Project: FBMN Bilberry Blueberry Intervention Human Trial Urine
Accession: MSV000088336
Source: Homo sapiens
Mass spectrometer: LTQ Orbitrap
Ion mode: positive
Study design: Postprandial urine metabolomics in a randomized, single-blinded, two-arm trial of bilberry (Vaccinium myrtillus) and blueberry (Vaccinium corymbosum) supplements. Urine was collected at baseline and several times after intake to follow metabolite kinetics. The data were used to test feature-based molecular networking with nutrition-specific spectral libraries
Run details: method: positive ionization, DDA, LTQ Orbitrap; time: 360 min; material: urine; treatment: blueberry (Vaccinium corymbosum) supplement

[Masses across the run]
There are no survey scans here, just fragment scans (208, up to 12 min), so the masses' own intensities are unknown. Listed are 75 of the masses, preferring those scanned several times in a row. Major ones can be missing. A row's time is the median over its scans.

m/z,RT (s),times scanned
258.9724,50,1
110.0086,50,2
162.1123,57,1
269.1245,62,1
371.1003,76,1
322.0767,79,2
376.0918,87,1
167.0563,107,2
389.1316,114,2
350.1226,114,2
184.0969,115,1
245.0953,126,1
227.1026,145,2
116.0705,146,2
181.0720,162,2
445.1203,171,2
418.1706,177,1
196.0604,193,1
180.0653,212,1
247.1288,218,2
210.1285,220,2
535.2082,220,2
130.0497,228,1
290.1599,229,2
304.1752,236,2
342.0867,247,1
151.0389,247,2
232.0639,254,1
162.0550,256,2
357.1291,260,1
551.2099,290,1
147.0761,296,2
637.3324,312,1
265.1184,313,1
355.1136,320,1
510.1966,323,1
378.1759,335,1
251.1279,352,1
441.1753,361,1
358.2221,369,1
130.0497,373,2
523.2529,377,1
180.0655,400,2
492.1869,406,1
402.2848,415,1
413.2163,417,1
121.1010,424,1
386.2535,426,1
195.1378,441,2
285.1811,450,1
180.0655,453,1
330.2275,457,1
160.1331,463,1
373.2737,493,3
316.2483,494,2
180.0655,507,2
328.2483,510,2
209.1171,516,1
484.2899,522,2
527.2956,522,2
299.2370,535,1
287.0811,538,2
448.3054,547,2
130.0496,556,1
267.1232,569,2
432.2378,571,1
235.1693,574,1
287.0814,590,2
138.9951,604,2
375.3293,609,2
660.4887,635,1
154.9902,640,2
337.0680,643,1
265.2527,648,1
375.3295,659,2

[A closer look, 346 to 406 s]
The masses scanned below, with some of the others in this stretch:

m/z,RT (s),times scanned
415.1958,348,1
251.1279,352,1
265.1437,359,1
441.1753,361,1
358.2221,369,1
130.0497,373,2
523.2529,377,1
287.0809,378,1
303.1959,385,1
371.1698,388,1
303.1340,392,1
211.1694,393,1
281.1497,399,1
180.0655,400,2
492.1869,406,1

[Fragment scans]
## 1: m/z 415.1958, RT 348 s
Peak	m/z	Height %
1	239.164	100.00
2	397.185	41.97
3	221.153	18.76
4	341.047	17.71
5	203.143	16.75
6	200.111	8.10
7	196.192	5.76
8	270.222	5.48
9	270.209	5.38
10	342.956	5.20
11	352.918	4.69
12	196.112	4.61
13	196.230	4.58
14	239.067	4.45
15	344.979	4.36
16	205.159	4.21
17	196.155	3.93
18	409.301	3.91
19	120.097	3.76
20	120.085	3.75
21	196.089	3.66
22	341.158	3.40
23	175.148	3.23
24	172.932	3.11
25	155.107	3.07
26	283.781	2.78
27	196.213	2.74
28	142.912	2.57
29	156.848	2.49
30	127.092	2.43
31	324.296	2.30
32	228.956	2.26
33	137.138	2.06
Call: Likely formula C20H30O9 ([M+H]+, ion C20H31O9+). Estimated probability 0.82.
Peak formulas, by exact mass: m/z 203.143 C14H19O+ | m/z 205.159 C14H21O+ | m/z 221.153 C14H21O2+ | m/z 239.164 C14H23O3+ | m/z 397.185 C20H29O8+

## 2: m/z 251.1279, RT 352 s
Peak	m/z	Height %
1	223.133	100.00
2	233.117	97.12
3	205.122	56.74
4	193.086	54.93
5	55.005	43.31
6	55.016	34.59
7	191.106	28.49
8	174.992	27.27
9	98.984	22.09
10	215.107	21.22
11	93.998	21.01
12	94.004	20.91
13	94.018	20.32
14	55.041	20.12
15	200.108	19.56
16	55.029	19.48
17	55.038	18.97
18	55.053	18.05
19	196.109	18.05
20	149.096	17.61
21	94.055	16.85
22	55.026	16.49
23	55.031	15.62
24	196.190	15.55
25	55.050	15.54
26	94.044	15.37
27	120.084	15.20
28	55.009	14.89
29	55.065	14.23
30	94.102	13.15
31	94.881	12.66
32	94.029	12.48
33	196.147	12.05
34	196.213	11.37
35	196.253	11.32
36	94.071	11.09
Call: Ion formula C14H19O4+; adduct and structure open.

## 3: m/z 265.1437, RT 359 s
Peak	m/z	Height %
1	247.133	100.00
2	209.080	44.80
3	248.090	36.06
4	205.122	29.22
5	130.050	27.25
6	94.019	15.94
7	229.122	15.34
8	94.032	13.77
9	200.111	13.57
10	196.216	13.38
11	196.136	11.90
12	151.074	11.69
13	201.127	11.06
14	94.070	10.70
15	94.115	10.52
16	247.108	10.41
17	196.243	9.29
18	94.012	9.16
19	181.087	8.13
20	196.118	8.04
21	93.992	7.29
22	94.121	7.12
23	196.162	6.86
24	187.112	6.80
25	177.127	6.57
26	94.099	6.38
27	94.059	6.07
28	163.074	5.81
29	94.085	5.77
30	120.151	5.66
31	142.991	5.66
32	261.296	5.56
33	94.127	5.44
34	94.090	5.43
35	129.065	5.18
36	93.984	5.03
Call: Ion formula C15H21O4+; adduct and structure open. Estimated probability 0.94.
Peak formulas, by exact mass: m/z 163.074 C10H11O2+ | m/z 177.127 C12H17O+ | m/z 201.127 C14H17O+ | m/z 205.122 C13H17O2+ | m/z 209.080 C11H13O4+ | m/z 229.122 C15H17O2+ | m/z 247.133 C15H19O3+

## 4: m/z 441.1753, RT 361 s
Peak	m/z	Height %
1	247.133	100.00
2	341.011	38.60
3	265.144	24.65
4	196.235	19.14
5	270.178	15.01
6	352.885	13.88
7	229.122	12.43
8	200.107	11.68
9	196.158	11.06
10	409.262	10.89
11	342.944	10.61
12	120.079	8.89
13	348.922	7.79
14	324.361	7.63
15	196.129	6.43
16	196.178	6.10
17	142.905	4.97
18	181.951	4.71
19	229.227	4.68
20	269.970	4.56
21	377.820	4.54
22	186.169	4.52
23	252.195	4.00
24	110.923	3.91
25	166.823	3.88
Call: Ion formula C21H29O10+; adduct and structure open.

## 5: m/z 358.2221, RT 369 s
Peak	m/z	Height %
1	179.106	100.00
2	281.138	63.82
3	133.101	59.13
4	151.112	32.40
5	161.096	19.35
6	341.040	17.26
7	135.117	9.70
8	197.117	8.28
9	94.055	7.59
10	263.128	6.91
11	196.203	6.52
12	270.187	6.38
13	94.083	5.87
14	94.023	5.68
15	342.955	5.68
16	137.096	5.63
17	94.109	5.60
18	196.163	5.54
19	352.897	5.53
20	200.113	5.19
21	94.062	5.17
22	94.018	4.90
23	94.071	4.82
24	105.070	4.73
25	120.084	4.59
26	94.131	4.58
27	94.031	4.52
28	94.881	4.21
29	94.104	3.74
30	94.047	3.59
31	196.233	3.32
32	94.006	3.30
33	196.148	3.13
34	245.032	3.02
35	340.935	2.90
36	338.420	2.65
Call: Likely formula C18H28O6 ([M+NH4]+, ion C18H32NO6+). Estimated probability 0.74.
Peak formulas, by exact mass: m/z 105.070 C8H9+ | m/z 133.101 C10H13+ | m/z 135.117 C10H15+ | m/z 137.096 C9H13O+ | m/z 151.112 C10H15O+ | m/z 161.096 C11H13O+ | m/z 179.106 C11H15O2+ | m/z 197.117 C11H17O3+ | m/z 263.128 C15H19O4+ | m/z 281.138 C15H21O5+

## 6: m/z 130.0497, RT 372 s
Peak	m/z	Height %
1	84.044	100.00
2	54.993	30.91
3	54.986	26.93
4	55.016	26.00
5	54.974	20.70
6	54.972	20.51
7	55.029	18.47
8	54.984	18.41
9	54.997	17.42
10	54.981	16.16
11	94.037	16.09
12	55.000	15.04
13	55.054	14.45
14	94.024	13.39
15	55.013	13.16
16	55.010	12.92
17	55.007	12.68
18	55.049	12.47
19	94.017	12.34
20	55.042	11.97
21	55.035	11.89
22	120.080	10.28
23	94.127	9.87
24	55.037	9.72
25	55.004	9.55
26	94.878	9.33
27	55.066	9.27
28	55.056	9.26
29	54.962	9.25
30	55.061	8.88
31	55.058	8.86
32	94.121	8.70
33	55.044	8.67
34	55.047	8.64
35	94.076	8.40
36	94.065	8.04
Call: Ion formula C5H8NO3+; adduct and structure open. Much of the strong signal is not assigned to this ion.

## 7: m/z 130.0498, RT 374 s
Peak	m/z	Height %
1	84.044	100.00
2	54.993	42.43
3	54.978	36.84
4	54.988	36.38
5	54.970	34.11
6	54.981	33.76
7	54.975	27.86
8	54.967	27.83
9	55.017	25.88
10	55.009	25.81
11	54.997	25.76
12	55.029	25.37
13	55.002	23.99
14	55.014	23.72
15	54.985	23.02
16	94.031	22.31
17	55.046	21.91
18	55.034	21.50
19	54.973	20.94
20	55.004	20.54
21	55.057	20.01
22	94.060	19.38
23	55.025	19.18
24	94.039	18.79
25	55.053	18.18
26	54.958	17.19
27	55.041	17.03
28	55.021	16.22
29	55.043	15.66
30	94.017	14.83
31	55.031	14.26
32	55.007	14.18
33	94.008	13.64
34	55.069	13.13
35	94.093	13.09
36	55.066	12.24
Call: Likely formula C5H7NO3 ([M+H]+, ion C5H8NO3+). Much of the strong signal is not assigned to this ion.

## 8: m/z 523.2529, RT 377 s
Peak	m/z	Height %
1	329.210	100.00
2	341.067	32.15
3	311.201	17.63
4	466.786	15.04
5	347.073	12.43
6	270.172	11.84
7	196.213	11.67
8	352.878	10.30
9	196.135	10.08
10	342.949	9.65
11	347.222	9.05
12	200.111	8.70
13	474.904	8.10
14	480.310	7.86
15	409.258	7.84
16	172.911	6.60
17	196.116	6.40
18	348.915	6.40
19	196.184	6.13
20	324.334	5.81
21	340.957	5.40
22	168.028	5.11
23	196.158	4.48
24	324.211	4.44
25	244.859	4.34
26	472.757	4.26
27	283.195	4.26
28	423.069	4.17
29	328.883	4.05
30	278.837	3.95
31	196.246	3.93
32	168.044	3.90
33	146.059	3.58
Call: Ion formula probably C27H39O10+.

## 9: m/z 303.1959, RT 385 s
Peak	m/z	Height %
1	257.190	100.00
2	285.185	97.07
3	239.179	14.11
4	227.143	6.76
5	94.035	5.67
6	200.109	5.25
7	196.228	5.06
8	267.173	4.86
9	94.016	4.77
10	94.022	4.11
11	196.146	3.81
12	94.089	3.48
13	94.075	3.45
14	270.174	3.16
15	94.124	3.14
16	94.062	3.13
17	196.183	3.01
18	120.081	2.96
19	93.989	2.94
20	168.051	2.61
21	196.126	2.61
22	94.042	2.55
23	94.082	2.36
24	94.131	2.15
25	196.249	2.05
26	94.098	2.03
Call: Ion formula probably C19H27O3+. A better scan would help confirm this. Estimated probability 0.90.
Peak formulas, by exact mass: m/z 227.143 C16H19O+ | m/z 239.179 C18H23+ | m/z 257.190 C18H25O+ | m/z 267.173 C19H23O+ | m/z 285.185 C19H25O2+

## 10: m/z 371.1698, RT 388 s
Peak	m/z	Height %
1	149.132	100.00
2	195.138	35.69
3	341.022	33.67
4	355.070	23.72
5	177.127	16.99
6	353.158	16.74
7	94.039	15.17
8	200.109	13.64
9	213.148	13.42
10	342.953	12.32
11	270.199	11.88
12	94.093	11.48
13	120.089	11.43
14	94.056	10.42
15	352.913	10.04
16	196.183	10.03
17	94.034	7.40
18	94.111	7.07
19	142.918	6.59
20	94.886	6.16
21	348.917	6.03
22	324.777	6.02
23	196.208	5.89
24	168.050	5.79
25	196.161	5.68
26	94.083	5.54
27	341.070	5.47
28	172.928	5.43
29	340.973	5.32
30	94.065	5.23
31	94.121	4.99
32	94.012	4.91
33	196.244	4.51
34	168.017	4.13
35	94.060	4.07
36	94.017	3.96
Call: Ion formula C18H27O8+; adduct and structure open. Estimated probability 0.91.
Peak formulas, by exact mass: m/z 149.132 C11H17+ | m/z 177.127 C12H17O+ | m/z 195.138 C12H19O2+ | m/z 213.148 C12H21O3+ | m/z 353.158 C18H25O7+

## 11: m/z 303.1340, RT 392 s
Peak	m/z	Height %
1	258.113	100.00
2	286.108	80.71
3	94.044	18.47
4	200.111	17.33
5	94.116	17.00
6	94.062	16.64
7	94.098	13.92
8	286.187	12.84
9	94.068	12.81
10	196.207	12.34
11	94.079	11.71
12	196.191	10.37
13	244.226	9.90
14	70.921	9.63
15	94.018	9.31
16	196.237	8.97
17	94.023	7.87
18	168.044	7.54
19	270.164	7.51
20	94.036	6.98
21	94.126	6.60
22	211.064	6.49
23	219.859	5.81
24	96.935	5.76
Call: Losses from the precursor: NH3 to 286.108, CH3NO to 258.113.

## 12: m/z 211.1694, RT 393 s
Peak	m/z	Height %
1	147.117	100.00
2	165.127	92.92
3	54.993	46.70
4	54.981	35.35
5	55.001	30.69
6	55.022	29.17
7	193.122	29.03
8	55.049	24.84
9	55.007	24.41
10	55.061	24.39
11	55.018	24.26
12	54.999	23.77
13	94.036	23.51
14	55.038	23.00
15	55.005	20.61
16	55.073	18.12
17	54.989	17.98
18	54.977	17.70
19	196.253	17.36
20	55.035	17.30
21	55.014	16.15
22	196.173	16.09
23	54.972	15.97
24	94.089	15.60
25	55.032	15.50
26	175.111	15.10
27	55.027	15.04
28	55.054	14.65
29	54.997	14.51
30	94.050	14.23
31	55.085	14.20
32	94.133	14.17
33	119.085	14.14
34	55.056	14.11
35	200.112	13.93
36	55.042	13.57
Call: Ion formula probably C13H23O2+. Much of the strong signal is not assigned to this ion.

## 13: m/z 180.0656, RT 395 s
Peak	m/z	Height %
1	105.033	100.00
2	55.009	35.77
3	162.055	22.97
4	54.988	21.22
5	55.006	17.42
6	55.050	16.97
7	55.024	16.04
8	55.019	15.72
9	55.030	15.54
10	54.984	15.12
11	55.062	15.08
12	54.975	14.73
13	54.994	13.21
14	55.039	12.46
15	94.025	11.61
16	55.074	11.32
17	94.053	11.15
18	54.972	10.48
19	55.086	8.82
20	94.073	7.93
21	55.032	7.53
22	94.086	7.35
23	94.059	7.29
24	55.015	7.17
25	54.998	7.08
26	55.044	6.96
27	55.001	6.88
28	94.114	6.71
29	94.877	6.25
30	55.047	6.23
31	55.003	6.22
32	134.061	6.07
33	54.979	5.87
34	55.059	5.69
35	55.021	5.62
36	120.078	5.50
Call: [M+H]+ of C9H9NO3; a weak lead is Hippuric acid, O=C(O)CNC(=O)c1ccccc1 or something close to it. Much of the strong signal is not assigned to this ion.

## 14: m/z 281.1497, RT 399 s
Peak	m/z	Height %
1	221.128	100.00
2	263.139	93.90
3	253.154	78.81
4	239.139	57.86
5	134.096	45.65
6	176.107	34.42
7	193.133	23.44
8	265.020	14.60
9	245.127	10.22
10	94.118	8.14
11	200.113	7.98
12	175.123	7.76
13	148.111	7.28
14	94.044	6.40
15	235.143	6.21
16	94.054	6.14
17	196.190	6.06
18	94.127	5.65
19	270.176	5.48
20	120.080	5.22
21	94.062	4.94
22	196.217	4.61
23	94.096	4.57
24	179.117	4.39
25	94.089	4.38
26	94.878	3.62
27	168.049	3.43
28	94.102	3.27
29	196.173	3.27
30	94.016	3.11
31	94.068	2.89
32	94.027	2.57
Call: Formula only (level 4): C14H20N2O4, [M+H]+.
Peak formulas, by exact mass: m/z 120.080 C8H10N+ | m/z 134.096 C9H12N+ | m/z 148.111 C10H14N+ | m/z 175.123 C11H15N2+ | m/z 176.107 C11H14NO+ | m/z 179.117 C10H15N2O+ | m/z 193.133 C11H17N2O+ | m/z 221.128 C12H17N2O2+ | m/z 235.143 C13H19N2O2+ | m/z 239.139 C12H19N2O3+ | m/z 245.127 C14H17N2O2+ | m/z 253.154 C13H21N2O3+ | m/z 263.139 C14H19N2O3+

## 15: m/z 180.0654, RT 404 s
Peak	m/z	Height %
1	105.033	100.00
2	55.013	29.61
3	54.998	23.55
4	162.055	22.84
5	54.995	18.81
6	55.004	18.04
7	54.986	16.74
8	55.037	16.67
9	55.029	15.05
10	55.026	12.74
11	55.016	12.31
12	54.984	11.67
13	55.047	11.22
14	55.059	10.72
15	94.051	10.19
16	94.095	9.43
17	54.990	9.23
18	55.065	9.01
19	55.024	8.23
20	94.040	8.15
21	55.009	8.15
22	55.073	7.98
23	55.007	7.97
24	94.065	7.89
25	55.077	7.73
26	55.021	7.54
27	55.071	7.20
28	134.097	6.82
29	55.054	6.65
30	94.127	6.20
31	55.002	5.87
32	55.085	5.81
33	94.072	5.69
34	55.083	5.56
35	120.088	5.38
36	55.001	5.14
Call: [M+H]+ of C9H9NO3; a weak lead is Hippuric acid, O=C(O)CNC(=O)c1ccccc1 or something close to it. Much of the strong signal is not assigned to this ion.

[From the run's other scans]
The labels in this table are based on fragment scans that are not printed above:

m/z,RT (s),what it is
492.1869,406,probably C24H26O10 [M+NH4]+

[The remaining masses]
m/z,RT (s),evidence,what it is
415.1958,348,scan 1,probably C20H30O9 [M+H]+
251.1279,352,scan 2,probably C14H19O4+
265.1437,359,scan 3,C15H21O4+
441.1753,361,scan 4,probably C21H29O10+
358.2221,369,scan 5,probably C18H28O6 [M+NH4]+
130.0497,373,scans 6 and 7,probably C5H7NO3 [M+H]+ (the spectrum may be mixed)
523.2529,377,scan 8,tentatively C27H39O10+
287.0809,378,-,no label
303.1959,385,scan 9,tentatively C19H27O3+
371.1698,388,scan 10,C18H27O8+
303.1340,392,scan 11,no label
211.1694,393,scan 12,tentatively C13H23O2+ (the spectrum may be mixed)
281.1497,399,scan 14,probably C14H20N2O4 [M+H]+
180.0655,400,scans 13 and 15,"tentatively Hippuric acid or an isomer, C9H9NO3 [M+H]+ (the spectrum may be mixed)"